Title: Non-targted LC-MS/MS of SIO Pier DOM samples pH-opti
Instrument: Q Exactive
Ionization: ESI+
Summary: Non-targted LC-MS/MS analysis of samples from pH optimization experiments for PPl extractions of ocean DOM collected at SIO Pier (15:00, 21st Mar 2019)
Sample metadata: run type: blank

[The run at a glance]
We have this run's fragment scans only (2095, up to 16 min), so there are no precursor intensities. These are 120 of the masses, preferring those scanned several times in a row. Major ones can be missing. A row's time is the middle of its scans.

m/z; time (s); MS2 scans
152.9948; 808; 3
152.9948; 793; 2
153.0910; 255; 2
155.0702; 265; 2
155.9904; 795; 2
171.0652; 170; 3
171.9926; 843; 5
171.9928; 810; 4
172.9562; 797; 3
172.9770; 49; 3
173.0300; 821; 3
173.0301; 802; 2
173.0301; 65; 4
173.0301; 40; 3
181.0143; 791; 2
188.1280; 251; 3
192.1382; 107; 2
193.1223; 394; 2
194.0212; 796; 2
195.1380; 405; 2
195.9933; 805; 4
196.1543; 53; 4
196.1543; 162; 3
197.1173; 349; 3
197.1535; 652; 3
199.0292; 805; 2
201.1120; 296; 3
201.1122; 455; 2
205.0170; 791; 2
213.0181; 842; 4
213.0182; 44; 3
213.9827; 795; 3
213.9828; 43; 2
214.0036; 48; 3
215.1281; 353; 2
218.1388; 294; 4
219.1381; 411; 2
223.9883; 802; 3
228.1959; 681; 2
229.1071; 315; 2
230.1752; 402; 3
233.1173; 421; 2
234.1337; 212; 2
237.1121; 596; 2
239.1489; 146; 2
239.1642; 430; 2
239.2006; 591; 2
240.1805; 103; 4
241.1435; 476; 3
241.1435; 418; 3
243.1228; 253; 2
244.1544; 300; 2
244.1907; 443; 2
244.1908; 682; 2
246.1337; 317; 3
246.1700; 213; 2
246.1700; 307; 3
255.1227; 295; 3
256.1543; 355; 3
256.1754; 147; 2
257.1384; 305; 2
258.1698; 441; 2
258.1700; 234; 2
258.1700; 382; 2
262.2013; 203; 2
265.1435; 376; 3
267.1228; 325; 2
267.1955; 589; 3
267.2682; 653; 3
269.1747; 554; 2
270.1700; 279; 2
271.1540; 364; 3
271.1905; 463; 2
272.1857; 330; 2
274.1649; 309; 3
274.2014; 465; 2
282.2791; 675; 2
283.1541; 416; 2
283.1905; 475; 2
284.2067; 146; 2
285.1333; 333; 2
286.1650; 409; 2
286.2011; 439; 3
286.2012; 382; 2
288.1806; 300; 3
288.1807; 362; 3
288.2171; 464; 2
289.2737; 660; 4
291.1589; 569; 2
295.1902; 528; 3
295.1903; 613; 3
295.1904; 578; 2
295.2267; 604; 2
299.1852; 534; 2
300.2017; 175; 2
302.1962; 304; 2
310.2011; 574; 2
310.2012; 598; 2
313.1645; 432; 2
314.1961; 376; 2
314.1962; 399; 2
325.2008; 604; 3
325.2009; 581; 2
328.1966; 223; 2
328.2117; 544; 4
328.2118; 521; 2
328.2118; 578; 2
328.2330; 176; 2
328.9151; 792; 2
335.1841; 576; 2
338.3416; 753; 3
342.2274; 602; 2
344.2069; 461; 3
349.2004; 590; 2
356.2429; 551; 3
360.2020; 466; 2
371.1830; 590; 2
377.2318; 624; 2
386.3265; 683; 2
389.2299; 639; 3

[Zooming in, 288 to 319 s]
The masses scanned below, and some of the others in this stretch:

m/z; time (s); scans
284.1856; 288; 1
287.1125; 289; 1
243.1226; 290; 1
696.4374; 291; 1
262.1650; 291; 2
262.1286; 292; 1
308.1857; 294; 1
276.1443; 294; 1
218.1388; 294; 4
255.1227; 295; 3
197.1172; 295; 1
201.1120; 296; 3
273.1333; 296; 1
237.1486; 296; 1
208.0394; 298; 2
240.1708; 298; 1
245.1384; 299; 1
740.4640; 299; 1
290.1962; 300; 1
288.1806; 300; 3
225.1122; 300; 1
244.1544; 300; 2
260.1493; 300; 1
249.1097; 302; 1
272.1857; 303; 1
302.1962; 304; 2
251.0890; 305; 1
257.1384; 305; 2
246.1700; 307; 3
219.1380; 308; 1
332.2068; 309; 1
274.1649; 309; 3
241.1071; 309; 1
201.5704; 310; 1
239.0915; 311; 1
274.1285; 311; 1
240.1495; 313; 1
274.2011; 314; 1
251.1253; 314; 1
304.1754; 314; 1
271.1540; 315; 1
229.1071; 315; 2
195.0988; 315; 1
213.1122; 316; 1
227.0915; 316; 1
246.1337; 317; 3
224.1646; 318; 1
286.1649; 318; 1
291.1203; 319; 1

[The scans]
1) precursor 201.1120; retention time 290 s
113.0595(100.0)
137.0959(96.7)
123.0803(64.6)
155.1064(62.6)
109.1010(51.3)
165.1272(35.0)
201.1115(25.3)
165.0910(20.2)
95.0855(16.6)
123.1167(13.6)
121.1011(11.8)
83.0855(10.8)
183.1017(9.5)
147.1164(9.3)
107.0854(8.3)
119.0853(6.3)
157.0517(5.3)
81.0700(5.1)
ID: Composition C10H17O4+; not identified further. Estimated probability 0.99.
Assigned peaks:
  81.0700 C6H9+
  83.0855 C6H11+
  95.0855 C7H11+
  107.0854 C8H11+ (loss of C2H6O4)
  109.1010 C8H13+ (loss of C2H4O4)
  113.0595 C6H9O2+ (loss of C4H8O2)
  119.0853 C9H11+
  121.1011 C9H13+ (loss of CH4O4)
  123.1167 C9H15+ (loss of CH2O4)
  137.0959 C9H13O+ (loss of CH2O2 + H2O)
  155.1064 C9H15O2+ (loss of CH2O2)
  165.0910 C10H13O2+ (loss of 2 H2O)
  183.1017 C10H15O3+ (loss of H2O)
  201.1115 precursor

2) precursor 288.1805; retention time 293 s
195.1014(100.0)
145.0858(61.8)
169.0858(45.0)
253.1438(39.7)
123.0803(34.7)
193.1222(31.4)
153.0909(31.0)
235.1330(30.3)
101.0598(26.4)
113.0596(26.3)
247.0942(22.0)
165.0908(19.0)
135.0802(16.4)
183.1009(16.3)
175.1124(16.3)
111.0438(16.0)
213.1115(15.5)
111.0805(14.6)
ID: Ion C14H26NO5+, likely [M+NH4]+ of C14H22O5; structure open. Estimated probability 0.96.
Assigned peaks:
  101.0598 C5H9O2+
  111.0438 C6H7O2+
  111.0805 C7H11O+
  113.0596 C6H9O2+
  135.0802 C9H11O+
  145.0858 C7H13O3+
  153.0909 C9H13O2+
  169.0858 C9H13O3+
  175.1124 C12H15O+
  183.1009 C10H15O3+
  193.1222 C12H17O2+
  195.1014 C11H15O3+
  213.1115 C11H17O4+ (loss of C3H9NO)
  235.1330 C14H19O3+ (loss of 2 H2O + NH3)
  253.1438 C14H21O4+ (loss of H2O + NH3)

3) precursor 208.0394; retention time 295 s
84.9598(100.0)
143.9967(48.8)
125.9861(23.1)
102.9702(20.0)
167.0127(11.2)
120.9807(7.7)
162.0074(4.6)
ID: Probably not a sample metabolite as such: calcium adduct ion, CaC7H10N3O2+. Estimated probability 0.80.

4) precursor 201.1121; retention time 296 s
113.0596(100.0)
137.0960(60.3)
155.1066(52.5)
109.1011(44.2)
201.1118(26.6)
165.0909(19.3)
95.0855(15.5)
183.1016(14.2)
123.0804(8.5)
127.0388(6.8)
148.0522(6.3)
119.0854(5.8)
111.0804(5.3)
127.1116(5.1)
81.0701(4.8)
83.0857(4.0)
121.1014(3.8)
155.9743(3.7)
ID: Composition C10H17O4+; not identified further. Estimated probability 0.99.
Assigned peaks:
  81.0701 C6H9+
  83.0857 C6H11+
  95.0855 C7H11+
  109.1011 C8H13+ (loss of C2H4O4)
  111.0804 C7H11O+ (loss of C3H6O3)
  113.0596 C6H9O2+ (loss of C4H8O2)
  119.0854 C9H11+
  127.0388 C6H7O3+ (loss of C4H10O)
  127.1116 C8H15O+ (loss of C2H2O3)
  137.0960 C9H13O+ (loss of CH2O2 + H2O)
  155.1066 C9H15O2+ (loss of CH2O2)
  165.0909 C10H13O2+ (loss of 2 H2O)
  183.1016 C10H15O3+ (loss of H2O)
  201.1118 precursor

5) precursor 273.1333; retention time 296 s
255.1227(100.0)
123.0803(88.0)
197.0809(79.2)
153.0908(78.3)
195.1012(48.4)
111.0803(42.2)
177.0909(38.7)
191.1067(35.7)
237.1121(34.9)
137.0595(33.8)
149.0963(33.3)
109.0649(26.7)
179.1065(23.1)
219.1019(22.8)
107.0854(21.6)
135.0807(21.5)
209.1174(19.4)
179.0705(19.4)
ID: Ion C13H21O6+, likely [M+H]+ of C13H20O6; structure open. Estimated probability 0.82.
Assigned peaks:
  107.0854 C8H11+
  109.0649 C7H9O+
  111.0803 C7H11O+
  135.0807 C9H11O+
  137.0595 C8H9O2+
  149.0963 C10H13O+
  153.0908 C9H13O2+
  177.0909 C11H13O2+
  179.0705 C10H11O3+
  179.1065 C11H15O2+ (loss of C2H6O4)
  191.1067 C12H15O2+
  195.1012 C11H15O3+ (loss of C2H6O3)
  197.0809 C10H13O4+ (loss of C3H8O2)
  209.1174 C12H17O3+ (loss of CH2O2 + H2O)
  219.1019 C13H15O3+ (loss of 3 H2O)
  237.1121 C13H17O4+ (loss of 2 H2O)
  255.1227 C13H19O5+ (loss of H2O)

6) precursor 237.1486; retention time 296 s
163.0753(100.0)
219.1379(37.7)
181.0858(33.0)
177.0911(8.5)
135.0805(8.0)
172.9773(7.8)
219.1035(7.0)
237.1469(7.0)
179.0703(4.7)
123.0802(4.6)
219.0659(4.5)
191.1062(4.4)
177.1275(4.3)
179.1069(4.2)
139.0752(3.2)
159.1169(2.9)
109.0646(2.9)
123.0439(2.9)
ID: Composition C14H21O3+; not identified further. Estimated probability 1.00.
Assigned peaks:
  135.0805 C9H11O+
  163.0753 C10H11O2+ (loss of C4H10O)
  177.0911 C11H13O2+ (loss of C3H8O)
  177.1275 C12H17O+ (loss of C2H4O2)
  179.0703 C10H11O3+ (loss of C4H10)
  179.1069 C11H15O2+ (loss of C3H6O)
  181.0858 C10H13O3+ (loss of C4H8)
  191.1062 C12H15O2+ (loss of C2H6O)
  219.1379 C14H19O2+ (loss of H2O)
  237.1469 precursor

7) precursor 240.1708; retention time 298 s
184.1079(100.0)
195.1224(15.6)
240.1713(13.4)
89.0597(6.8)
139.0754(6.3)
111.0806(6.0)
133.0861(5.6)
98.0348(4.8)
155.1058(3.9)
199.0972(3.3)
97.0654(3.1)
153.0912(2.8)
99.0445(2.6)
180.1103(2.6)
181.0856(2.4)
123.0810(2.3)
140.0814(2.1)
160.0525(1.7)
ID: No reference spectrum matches. Tentative formulas, best first: C12H22N3O2+, score 0.26. Precursor loses C4H8 to 184.1079. Small ions: 139.0754 C8H11O2+, 111.0806 C7H11O+, 89.0597 C4H9O2+.

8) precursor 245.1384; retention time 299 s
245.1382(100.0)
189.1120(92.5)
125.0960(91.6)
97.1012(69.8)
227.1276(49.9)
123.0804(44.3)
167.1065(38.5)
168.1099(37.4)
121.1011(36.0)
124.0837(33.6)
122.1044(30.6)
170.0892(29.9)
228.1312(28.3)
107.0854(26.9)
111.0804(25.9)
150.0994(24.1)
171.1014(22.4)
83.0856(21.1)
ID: Best ion formula, uncertain: C12H21O5+. Estimated probability 0.88.
Assigned peaks:
  83.0856 C6H11+
  97.1012 C7H13+
  107.0854 C8H11+
  111.0804 C7H11O+
  121.1011 C9H13+
  125.0960 C8H13O+
  167.1065 C10H15O2+ (loss of C2H6O3)
  171.1014 C9H15O3+ (loss of C3H6O2)
  189.1120 C9H17O4+ (loss of C3H4O)
  227.1276 C12H19O4+ (loss of H2O)
  245.1382 precursor

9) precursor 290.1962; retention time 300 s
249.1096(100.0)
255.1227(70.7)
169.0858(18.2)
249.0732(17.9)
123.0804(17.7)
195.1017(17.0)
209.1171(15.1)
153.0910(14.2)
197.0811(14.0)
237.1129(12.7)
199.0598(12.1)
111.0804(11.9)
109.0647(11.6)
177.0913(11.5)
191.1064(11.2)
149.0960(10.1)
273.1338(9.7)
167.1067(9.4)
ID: Best ion formula, uncertain: C14H28NO5+. This ion alone may not settle the call. Some main peaks are unassigned, so the spectrum may be mixed.

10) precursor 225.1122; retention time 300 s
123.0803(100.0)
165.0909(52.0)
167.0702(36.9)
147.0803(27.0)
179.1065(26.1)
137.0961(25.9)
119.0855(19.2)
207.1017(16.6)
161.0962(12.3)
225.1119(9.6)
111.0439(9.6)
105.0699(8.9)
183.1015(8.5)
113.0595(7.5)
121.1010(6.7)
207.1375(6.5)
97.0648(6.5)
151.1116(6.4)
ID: Composition C12H17O4+; not identified further. Estimated probability 1.00.
Assigned peaks:
  97.0648 C6H9O+
  105.0699 C8H9+
  111.0439 C6H7O2+
  113.0595 C6H9O2+
  119.0855 C9H11+
  121.1010 C9H13+
  137.0961 C9H13O+ (loss of C3H4O3)
  147.0803 C10H11O+ (loss of C2H6O3)
  151.1116 C10H15O+ (loss of C2H2O3)
  161.0962 C11H13O+ (loss of CH2O2 + H2O)
  165.0909 C10H13O2+ (loss of C2H4O2)
  167.0702 C9H11O3+ (loss of C3H6O)
  179.1065 C11H15O2+ (loss of CH2O2)
  183.1015 C10H15O3+ (loss of C2H2O)
  207.1017 C12H15O3+ (loss of H2O)
  225.1119 precursor

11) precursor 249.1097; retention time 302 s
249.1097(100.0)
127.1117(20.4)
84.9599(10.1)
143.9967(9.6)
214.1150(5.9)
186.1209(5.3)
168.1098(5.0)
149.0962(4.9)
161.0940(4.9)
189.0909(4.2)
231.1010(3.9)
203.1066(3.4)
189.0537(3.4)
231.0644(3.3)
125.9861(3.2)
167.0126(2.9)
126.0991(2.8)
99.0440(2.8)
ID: Composition C12H18NaO4+; not identified further. This ion alone may not settle the call.

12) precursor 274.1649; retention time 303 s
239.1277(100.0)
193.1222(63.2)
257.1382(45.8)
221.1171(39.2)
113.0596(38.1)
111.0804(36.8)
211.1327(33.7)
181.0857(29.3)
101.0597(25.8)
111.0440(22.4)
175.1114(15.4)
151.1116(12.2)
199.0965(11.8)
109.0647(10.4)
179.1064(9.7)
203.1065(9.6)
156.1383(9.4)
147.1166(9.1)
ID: Composition C13H24NO5+; not identified further. Estimated probability 1.00.
Assigned peaks:
  101.0597 C5H9O2+
  109.0647 C7H9O+
  111.0440 C6H7O2+
  111.0804 C7H11O+
  113.0596 C6H9O2+
  147.1166 C11H15+
  151.1116 C10H15O+
  156.1383 C9H18NO+
  175.1114 C12H15O+
  179.1064 C11H15O2+
  181.0857 C10H13O3+
  193.1222 C12H17O2+
  199.0965 C10H15O4+ (loss of C3H9NO)
  203.1065 C13H15O2+
  211.1327 C12H19O3+ (loss of CH5NO2)
  221.1171 C13H17O3+ (loss of 2 H2O + NH3)
  239.1277 C13H19O4+ (loss of H2O + NH3)
  257.1382 C13H21O5+ (loss of NH3)

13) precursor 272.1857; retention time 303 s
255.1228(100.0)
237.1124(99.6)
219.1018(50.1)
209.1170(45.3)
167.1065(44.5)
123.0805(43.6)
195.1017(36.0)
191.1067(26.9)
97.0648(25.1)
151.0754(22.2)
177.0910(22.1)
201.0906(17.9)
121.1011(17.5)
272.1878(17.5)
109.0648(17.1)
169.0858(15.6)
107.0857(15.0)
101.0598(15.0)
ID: Ion C14H26NO4+, likely [M+NH4]+ of C14H22O4; structure open. Estimated probability 0.73.
Assigned peaks:
  97.0648 C6H9O+
  101.0598 C5H9O2+
  107.0857 C8H11+
  109.0648 C7H9O+
  121.1011 C9H13+
  167.1065 C10H15O2+
  169.0858 C9H13O3+
  177.0910 C11H13O2+
  191.1067 C12H15O2+
  195.1017 C11H15O3+
  209.1170 C12H17O3+
  272.1878 precursor

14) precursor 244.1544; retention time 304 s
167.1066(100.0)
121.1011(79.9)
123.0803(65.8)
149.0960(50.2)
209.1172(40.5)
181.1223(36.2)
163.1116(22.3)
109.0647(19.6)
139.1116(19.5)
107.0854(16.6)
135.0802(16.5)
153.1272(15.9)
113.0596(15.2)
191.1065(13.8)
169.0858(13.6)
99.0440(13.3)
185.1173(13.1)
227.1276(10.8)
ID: Composition C12H22NO4+; not identified further. Estimated probability 1.00.
Assigned peaks:
  99.0440 C5H7O2+
  107.0854 C8H11+
  109.0647 C7H9O+
  113.0596 C6H9O2+
  121.1011 C9H13+
  135.0802 C9H11O+
  139.1116 C9H15O+
  149.0960 C10H13O+
  153.1272 C10H17O+ (loss of C2H5NO3)
  163.1116 C11H15O+
  167.1066 C10H15O2+ (loss of C2H7NO2)
  169.0858 C9H13O3+ (loss of C3H9NO)
  181.1223 C11H17O2+ (loss of CH5NO2)
  185.1173 C10H17O3+ (loss of C2H5NO)
  191.1065 C12H15O2+ (loss of 2 H2O + NH3)
  209.1172 C12H17O3+ (loss of H2O + NH3)
  227.1276 C12H19O4+ (loss of NH3)

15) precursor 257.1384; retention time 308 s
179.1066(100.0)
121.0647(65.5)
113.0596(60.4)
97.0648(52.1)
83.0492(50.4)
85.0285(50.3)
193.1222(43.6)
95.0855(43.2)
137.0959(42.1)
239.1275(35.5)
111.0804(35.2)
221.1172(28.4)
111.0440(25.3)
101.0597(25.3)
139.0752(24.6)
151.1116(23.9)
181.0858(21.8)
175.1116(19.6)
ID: Composition C13H21O5+; not identified further. Estimated probability 0.99.
Assigned peaks:
  83.0492 C5H7O+
  85.0285 C4H5O2+
  95.0855 C7H11+
  97.0648 C6H9O+
  101.0597 C5H9O2+
  111.0440 C6H7O2+
  111.0804 C7H11O+
  113.0596 C6H9O2+
  121.0647 C8H9O+
  137.0959 C9H13O+
  139.0752 C8H11O2+
  151.1116 C10H15O+
  175.1116 C12H15O+
  179.1066 C11H15O2+ (loss of C2H6O3)
  181.0858 C10H13O3+ (loss of C3H8O2)
  193.1222 C12H17O2+ (loss of CH2O2 + H2O)
  221.1172 C13H17O3+ (loss of 2 H2O)
  239.1275 C13H19O4+ (loss of H2O)

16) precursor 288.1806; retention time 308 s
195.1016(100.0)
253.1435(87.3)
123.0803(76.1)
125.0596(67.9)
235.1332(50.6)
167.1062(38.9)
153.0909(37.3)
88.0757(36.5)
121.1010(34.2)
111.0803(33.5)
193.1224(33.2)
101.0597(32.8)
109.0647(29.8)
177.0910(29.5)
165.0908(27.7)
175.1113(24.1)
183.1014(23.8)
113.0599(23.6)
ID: Composition C14H26NO5+; not identified further. Estimated probability 1.00.
Assigned peaks:
  101.0597 C5H9O2+
  109.0647 C7H9O+
  111.0803 C7H11O+
  113.0599 C6H9O2+
  121.1010 C9H13+
  125.0596 C7H9O2+
  153.0909 C9H13O2+
  167.1062 C10H15O2+
  175.1113 C12H15O+
  177.0910 C11H13O2+
  183.1014 C10H15O3+
  193.1224 C12H17O2+
  195.1016 C11H15O3+
  235.1332 C14H19O3+ (loss of 2 H2O + NH3)
  253.1435 C14H21O4+ (loss of H2O + NH3)

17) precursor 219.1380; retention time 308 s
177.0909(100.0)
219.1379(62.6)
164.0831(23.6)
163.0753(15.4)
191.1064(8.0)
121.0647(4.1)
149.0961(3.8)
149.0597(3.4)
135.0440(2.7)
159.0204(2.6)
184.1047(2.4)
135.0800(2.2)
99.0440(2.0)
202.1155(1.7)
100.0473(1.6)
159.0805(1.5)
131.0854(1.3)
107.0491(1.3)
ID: Composition C14H19O2+; not identified further. Estimated probability 0.99.
Assigned peaks:
  121.0647 C8H9O+ (loss of C6H10O)
  163.0753 C10H11O2+ (loss of C4H8)
  164.0831 C10H12O2+•
  177.0909 C11H13O2+ (loss of C3H6)
  191.1064 C12H15O2+ (loss of C2H4)
  219.1379 precursor
Candidates for C14H18O2 [M+H]+, with the chance of each:
  2,2,7,7-tetramethyl-3,6-dihydrofuro[3,2-g][1]benzofuran, CC1(C)Cc2ccc3c(c2O1)OC(C)(C)C3 6%
  3,8-dimethyl-2,3,4,7,8,9-hexahydropyrano[2,3-g]chromene, CC1COc2cc3c(cc2C1)OCC(C)C3 5%
  2,2-dimethyl-7-(2-methylprop-2-enoxy)-3H-1-benzofuran, C=C(C)COc1cccc2c1OC(C)(C)C2 4%
  something else 85%

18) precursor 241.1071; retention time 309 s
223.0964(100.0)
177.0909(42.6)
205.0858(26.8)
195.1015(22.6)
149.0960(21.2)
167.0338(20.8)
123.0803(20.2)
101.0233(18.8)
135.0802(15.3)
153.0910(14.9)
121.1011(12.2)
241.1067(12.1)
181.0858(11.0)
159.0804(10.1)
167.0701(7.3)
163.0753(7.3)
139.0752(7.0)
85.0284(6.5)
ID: Ion C12H17O5+, likely [M+H]+ of C12H16O5; structure open. Estimated probability 0.87.
Assigned peaks:
  85.0284 C4H5O2+
  101.0233 C4H5O3+
  121.1011 C9H13+
  135.0802 C9H11O+
  139.0752 C8H11O2+
  149.0960 C10H13O+ (loss of C2H4O4)
  153.0910 C9H13O2+ (loss of C3H4O3)
  159.0804 C11H11O+
  163.0753 C10H11O2+ (loss of C2H6O3)
  167.0338 C8H7O4+ (loss of C4H10O)
  167.0701 C9H11O3+ (loss of C3H6O2)
  177.0909 C11H13O2+ (loss of CH2O2 + H2O)
  181.0858 C10H13O3+ (loss of C2H4O2)
  195.1015 C11H15O3+ (loss of CH2O2)
  205.0858 C12H13O3+ (loss of 2 H2O)
  223.0964 C12H15O4+ (loss of H2O)
  241.1067 precursor

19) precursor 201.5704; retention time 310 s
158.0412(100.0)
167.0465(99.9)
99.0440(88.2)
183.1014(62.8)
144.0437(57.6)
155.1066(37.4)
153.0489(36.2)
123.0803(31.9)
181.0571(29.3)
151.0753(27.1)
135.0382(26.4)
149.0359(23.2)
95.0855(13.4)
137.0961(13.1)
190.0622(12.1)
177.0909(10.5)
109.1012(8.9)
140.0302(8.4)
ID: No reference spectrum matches. No confident formula.

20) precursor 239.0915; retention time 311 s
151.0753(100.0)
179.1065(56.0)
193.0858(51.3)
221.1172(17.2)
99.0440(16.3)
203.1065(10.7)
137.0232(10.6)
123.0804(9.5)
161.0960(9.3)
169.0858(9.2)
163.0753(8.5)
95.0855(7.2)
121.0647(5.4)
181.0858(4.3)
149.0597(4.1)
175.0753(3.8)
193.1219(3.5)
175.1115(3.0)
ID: Composition C12H15O5+; not identified further. Estimated probability 0.99.
Assigned peaks:
  95.0855 C7H11+
  99.0440 C5H7O2+
  121.0647 C8H9O+
  137.0232 C7H5O3+
  149.0597 C9H9O2+ (loss of C3H6O3)
  151.0753 C9H11O2+ (loss of C3H4O3)
  161.0960 C11H13O+ (loss of CH2O4)
  163.0753 C10H11O2+ (loss of C2H4O3)
  169.0858 C9H13O3+ (loss of C3H2O2)
  181.0858 C10H13O3+ (loss of C2H2O2)
  193.0858 C11H13O3+ (loss of CH2O2)

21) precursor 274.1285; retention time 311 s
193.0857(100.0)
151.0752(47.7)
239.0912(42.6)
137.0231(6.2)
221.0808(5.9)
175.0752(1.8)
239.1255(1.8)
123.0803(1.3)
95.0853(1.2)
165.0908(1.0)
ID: Composition C12H20NO6+; not identified further. Estimated probability 0.98.
Assigned peaks:
  137.0231 C7H5O3+
  151.0752 C9H11O2+
  193.0857 C11H13O3+
  221.0808 C12H13O4+ (loss of 2 H2O + NH3)
  239.0912 C12H15O5+ (loss of H2O + NH3)

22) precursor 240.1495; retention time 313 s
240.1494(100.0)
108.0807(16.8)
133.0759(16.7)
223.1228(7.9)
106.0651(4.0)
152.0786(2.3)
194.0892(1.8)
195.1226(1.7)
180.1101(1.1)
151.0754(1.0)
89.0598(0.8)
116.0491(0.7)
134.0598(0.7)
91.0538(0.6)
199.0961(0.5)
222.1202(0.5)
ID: Level 2: Ditolylguanidine | C15H17N3 | [M+H]+ | Cc1ccccc1N=C(N)Nc1ccccc1C.
Assigned peaks:
  106.0651 C7H8N+
  108.0807 C7H10N+
  116.0491 C8H6N+
  133.0759 C8H9N2+
  223.1228 C15H15N2+ (loss of NH3)
  240.1494 precursor

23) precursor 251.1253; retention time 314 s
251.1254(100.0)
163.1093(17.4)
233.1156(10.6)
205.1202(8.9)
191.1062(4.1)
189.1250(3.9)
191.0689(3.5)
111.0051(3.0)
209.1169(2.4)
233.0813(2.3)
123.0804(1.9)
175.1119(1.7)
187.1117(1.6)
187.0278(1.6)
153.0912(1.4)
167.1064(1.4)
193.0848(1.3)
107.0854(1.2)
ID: Ion C12H20NaO4+, likely [M+Na]+ of C12H20O4; structure open. Estimated probability 0.94.
Assigned peaks:
  107.0854 C8H11+
  111.0051 C3H4NaO3+
  153.0912 C9H13O2+ (loss of C3H7NaO2)
  163.1093 C9H16NaO+ (loss of C3H4O3)
  167.1064 C10H15O2+ (loss of C2H5NaO2)
  175.1119 C12H15O+
  189.1250 C11H18NaO+ (loss of CH2O3)
  191.1062 C12H15O2+
  205.1202 C11H18NaO2+ (loss of CH2O2)
  209.1169 C12H17O3+
  233.1156 C12H18NaO3+ (loss of H2O)
  251.1254 precursor

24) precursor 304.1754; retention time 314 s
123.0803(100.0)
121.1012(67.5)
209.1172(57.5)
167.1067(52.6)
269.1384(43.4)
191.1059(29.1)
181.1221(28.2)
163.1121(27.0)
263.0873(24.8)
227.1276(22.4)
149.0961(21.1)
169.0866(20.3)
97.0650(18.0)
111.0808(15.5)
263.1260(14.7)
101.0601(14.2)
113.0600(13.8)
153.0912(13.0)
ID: [M+NH4]+ of C14H22O6; probably CCC(C)(C(=O)CC1C(=O)OC(C)(O)C1C)C(=O)OC or a near isomer. Estimated probability 0.75.
Assigned peaks:
  97.0650 C6H9O+
  101.0601 C5H9O2+
  111.0808 C7H11O+
  113.0600 C6H9O2+
  121.1012 C9H13+
  149.0961 C10H13O+
  153.0912 C9H13O2+
  163.1121 C11H15O+
  167.1067 C10H15O2+
  169.0866 C9H13O3+
  181.1221 C11H17O2+
  191.1059 C12H15O2+
  209.1172 C12H17O3+
  227.1276 C12H19O4+ (loss of C2H7NO2)
  269.1384 C14H21O5+ (loss of H2O + NH3)
Candidates for C14H22O6 [M+NH4]+, with the chance of each:
  CCC(C)(C(=O)CC1C(=O)OC(C)(O)C1C)C(=O)OC 11%
  something else 89%

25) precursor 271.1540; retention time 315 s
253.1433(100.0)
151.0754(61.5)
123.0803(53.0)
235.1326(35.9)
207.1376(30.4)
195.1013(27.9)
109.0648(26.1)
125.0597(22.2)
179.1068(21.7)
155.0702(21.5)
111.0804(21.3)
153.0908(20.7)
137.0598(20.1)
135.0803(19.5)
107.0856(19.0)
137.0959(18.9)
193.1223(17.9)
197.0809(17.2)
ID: Composition C14H23O5+; not identified further. Estimated probability 0.93.
Assigned peaks:
  107.0856 C8H11+
  109.0648 C7H9O+
  111.0804 C7H11O+
  125.0597 C7H9O2+
  135.0803 C9H11O+
  137.0598 C8H9O2+
  137.0959 C9H13O+
  151.0754 C9H11O2+
  153.0908 C9H13O2+
  155.0702 C8H11O3+
  179.1068 C11H15O2+ (loss of C3H8O3)
  193.1223 C12H17O2+ (loss of C2H6O3)
  195.1013 C11H15O3+ (loss of C3H8O2)
  197.0809 C10H13O4+ (loss of C4H10O)
  207.1376 C13H19O2+ (loss of CH2O2 + H2O)
  235.1326 C14H19O3+ (loss of 2 H2O)
  253.1433 C14H21O4+ (loss of H2O)

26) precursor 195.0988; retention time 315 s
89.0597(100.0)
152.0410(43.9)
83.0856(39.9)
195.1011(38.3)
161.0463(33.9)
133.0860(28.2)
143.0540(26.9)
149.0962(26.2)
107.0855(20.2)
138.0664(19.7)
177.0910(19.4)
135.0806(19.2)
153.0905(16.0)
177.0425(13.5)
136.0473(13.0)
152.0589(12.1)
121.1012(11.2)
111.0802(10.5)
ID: Best ion formula, uncertain: C9H16NaO3+. The call may need more than this one scan. Estimated probability 0.70.
Assigned peaks:
  83.0856 C6H11+
  89.0597 C4H9O2+
  107.0855 C8H11+
  111.0802 C7H11O+ (loss of C2H5NaO2)
  121.1012 C9H13+
  133.0860 C6H13O3+ (loss of C3H3Na)
  135.0806 C9H11O+
  153.0905 C9H13O2+
  195.1011 precursor

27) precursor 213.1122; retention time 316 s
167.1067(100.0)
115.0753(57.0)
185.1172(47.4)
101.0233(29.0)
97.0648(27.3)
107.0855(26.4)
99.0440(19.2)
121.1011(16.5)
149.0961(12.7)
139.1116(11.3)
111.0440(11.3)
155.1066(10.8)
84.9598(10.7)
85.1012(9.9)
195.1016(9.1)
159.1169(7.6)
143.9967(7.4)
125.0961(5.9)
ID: Ion C11H17O4+, likely [M+H]+ of C11H16O4; structure open. Estimated probability 0.83.
Assigned peaks:
  85.1012 C6H13+
  97.0648 C6H9O+
  99.0440 C5H7O2+
  101.0233 C4H5O3+
  107.0855 C8H11+
  111.0440 C6H7O2+
  115.0753 C6H11O2+ (loss of C5H6O2)
  121.1011 C9H13+ (loss of C2H4O4)
  125.0961 C8H13O+ (loss of C3H4O3)
  139.1116 C9H15O+ (loss of C2H2O3)
  149.0961 C10H13O+ (loss of CH2O2 + H2O)
  155.1066 C9H15O2+ (loss of C2H2O2)
  167.1067 C10H15O2+ (loss of CH2O2)
  185.1172 C10H17O3+ (loss of CO)
  195.1016 C11H15O3+ (loss of H2O)

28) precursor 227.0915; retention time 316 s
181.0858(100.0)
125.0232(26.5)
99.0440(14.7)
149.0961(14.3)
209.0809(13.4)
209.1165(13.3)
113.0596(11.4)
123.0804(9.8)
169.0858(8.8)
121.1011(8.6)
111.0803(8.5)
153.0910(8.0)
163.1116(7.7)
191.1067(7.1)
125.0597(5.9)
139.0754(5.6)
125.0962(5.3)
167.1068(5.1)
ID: Ion C11H15O5+, likely [M+H]+ of C11H14O5; structure open. Estimated probability 0.91.
Assigned peaks:
  99.0440 C5H7O2+
  111.0803 C7H11O+
  113.0596 C6H9O2+
  121.1011 C9H13+
  125.0232 C6H5O3+
  125.0597 C7H9O2+
  125.0962 C8H13O+
  139.0754 C8H11O2+ (loss of C3H4O3)
  149.0961 C10H13O+ (loss of CH2O4)
  153.0910 C9H13O2+ (loss of C2H2O3)
  169.0858 C9H13O3+ (loss of C2H2O2)
  181.0858 C10H13O3+ (loss of CH2O2)
  209.0809 C11H13O4+ (loss of H2O)

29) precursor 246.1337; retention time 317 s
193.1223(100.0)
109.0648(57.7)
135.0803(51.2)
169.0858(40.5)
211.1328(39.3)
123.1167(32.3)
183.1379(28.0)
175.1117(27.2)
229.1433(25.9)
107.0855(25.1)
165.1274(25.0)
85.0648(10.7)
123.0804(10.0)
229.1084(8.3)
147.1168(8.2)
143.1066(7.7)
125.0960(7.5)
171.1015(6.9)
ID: Ion C11H20NO5+, likely [M+NH4]+ of C11H16O5; structure open.

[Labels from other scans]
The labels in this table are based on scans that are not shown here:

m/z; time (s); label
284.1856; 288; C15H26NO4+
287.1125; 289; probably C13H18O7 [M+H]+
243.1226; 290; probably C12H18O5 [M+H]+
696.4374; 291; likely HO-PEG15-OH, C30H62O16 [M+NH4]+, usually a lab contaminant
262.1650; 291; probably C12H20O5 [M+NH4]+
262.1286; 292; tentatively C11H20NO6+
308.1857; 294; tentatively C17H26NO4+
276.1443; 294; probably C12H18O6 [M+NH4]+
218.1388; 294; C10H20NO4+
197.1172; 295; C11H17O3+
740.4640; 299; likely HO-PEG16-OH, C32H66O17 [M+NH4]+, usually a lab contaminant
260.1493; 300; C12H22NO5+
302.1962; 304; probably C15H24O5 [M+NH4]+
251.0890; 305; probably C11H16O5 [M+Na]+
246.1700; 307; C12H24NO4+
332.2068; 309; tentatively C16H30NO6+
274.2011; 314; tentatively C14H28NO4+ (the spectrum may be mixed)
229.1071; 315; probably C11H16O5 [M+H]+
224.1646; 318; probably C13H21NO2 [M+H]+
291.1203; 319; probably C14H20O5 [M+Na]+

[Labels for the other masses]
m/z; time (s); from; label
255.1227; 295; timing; probably [M+H-H2O]+ of the molecule that gives 273.1333 (C13H20O6)
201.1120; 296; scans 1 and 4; C10H17O4+
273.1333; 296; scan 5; probably C13H20O6 [M+H]+
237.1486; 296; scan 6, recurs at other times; C14H21O3+ (perhaps background, or a peak's tail)
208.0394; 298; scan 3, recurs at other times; probably a calcium adduct ion (perhaps background, or a peak's tail)
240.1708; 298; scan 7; not assigned
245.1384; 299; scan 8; tentatively C12H21O5+
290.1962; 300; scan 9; tentatively C14H28NO5+ (the spectrum may be mixed)
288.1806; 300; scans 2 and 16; probably C14H22O5 [M+NH4]+
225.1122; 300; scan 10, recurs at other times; C12H17O4+ (perhaps background, or a peak's tail)
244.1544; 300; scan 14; C12H22NO4+
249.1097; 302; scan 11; probably C12H18NaO4+
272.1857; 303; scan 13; probably C14H22O4 [M+NH4]+
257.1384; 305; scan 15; C13H21O5+
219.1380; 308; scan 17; C14H19O2+
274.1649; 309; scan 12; C13H24NO5+
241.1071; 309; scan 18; probably C12H16O5 [M+H]+
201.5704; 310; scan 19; not assigned
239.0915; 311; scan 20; C12H15O5+
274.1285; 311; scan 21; C12H20NO6+
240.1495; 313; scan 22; putatively Ditolylguanidine, C15H17N3 [M+H]+, usually a lab contaminant
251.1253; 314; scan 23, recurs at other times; probably C12H20O4 [M+Na]+ (perhaps background, or a peak's tail)
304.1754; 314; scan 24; likely CCC(C)(C(=O)CC1C(=O)OC(C)(O)C1C)C(=O)OC or an isomer, C14H22O6 [M+NH4]+
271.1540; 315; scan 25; C14H23O5+
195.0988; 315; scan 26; tentatively C9H16NaO3+
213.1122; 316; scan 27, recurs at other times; probably C11H16O4 [M+H]+ (perhaps background, or a peak's tail)
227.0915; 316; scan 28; probably C11H14O5 [M+H]+
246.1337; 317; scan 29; probably C11H16O5 [M+NH4]+
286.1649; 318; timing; probably [M+NH4]+ of the molecule that gives 291.1203 (C14H20O5)

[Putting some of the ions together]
- At 296 s, 2 masses probably come from one molecule, C13H20O6: 273.1333 [M+H]+ and 255.1227 [M+H-H2O]+.
- At 319 s, 2 masses probably come from one molecule, C14H20O5: 291.1203 [M+Na]+ and 286.1649 [M+NH4]+.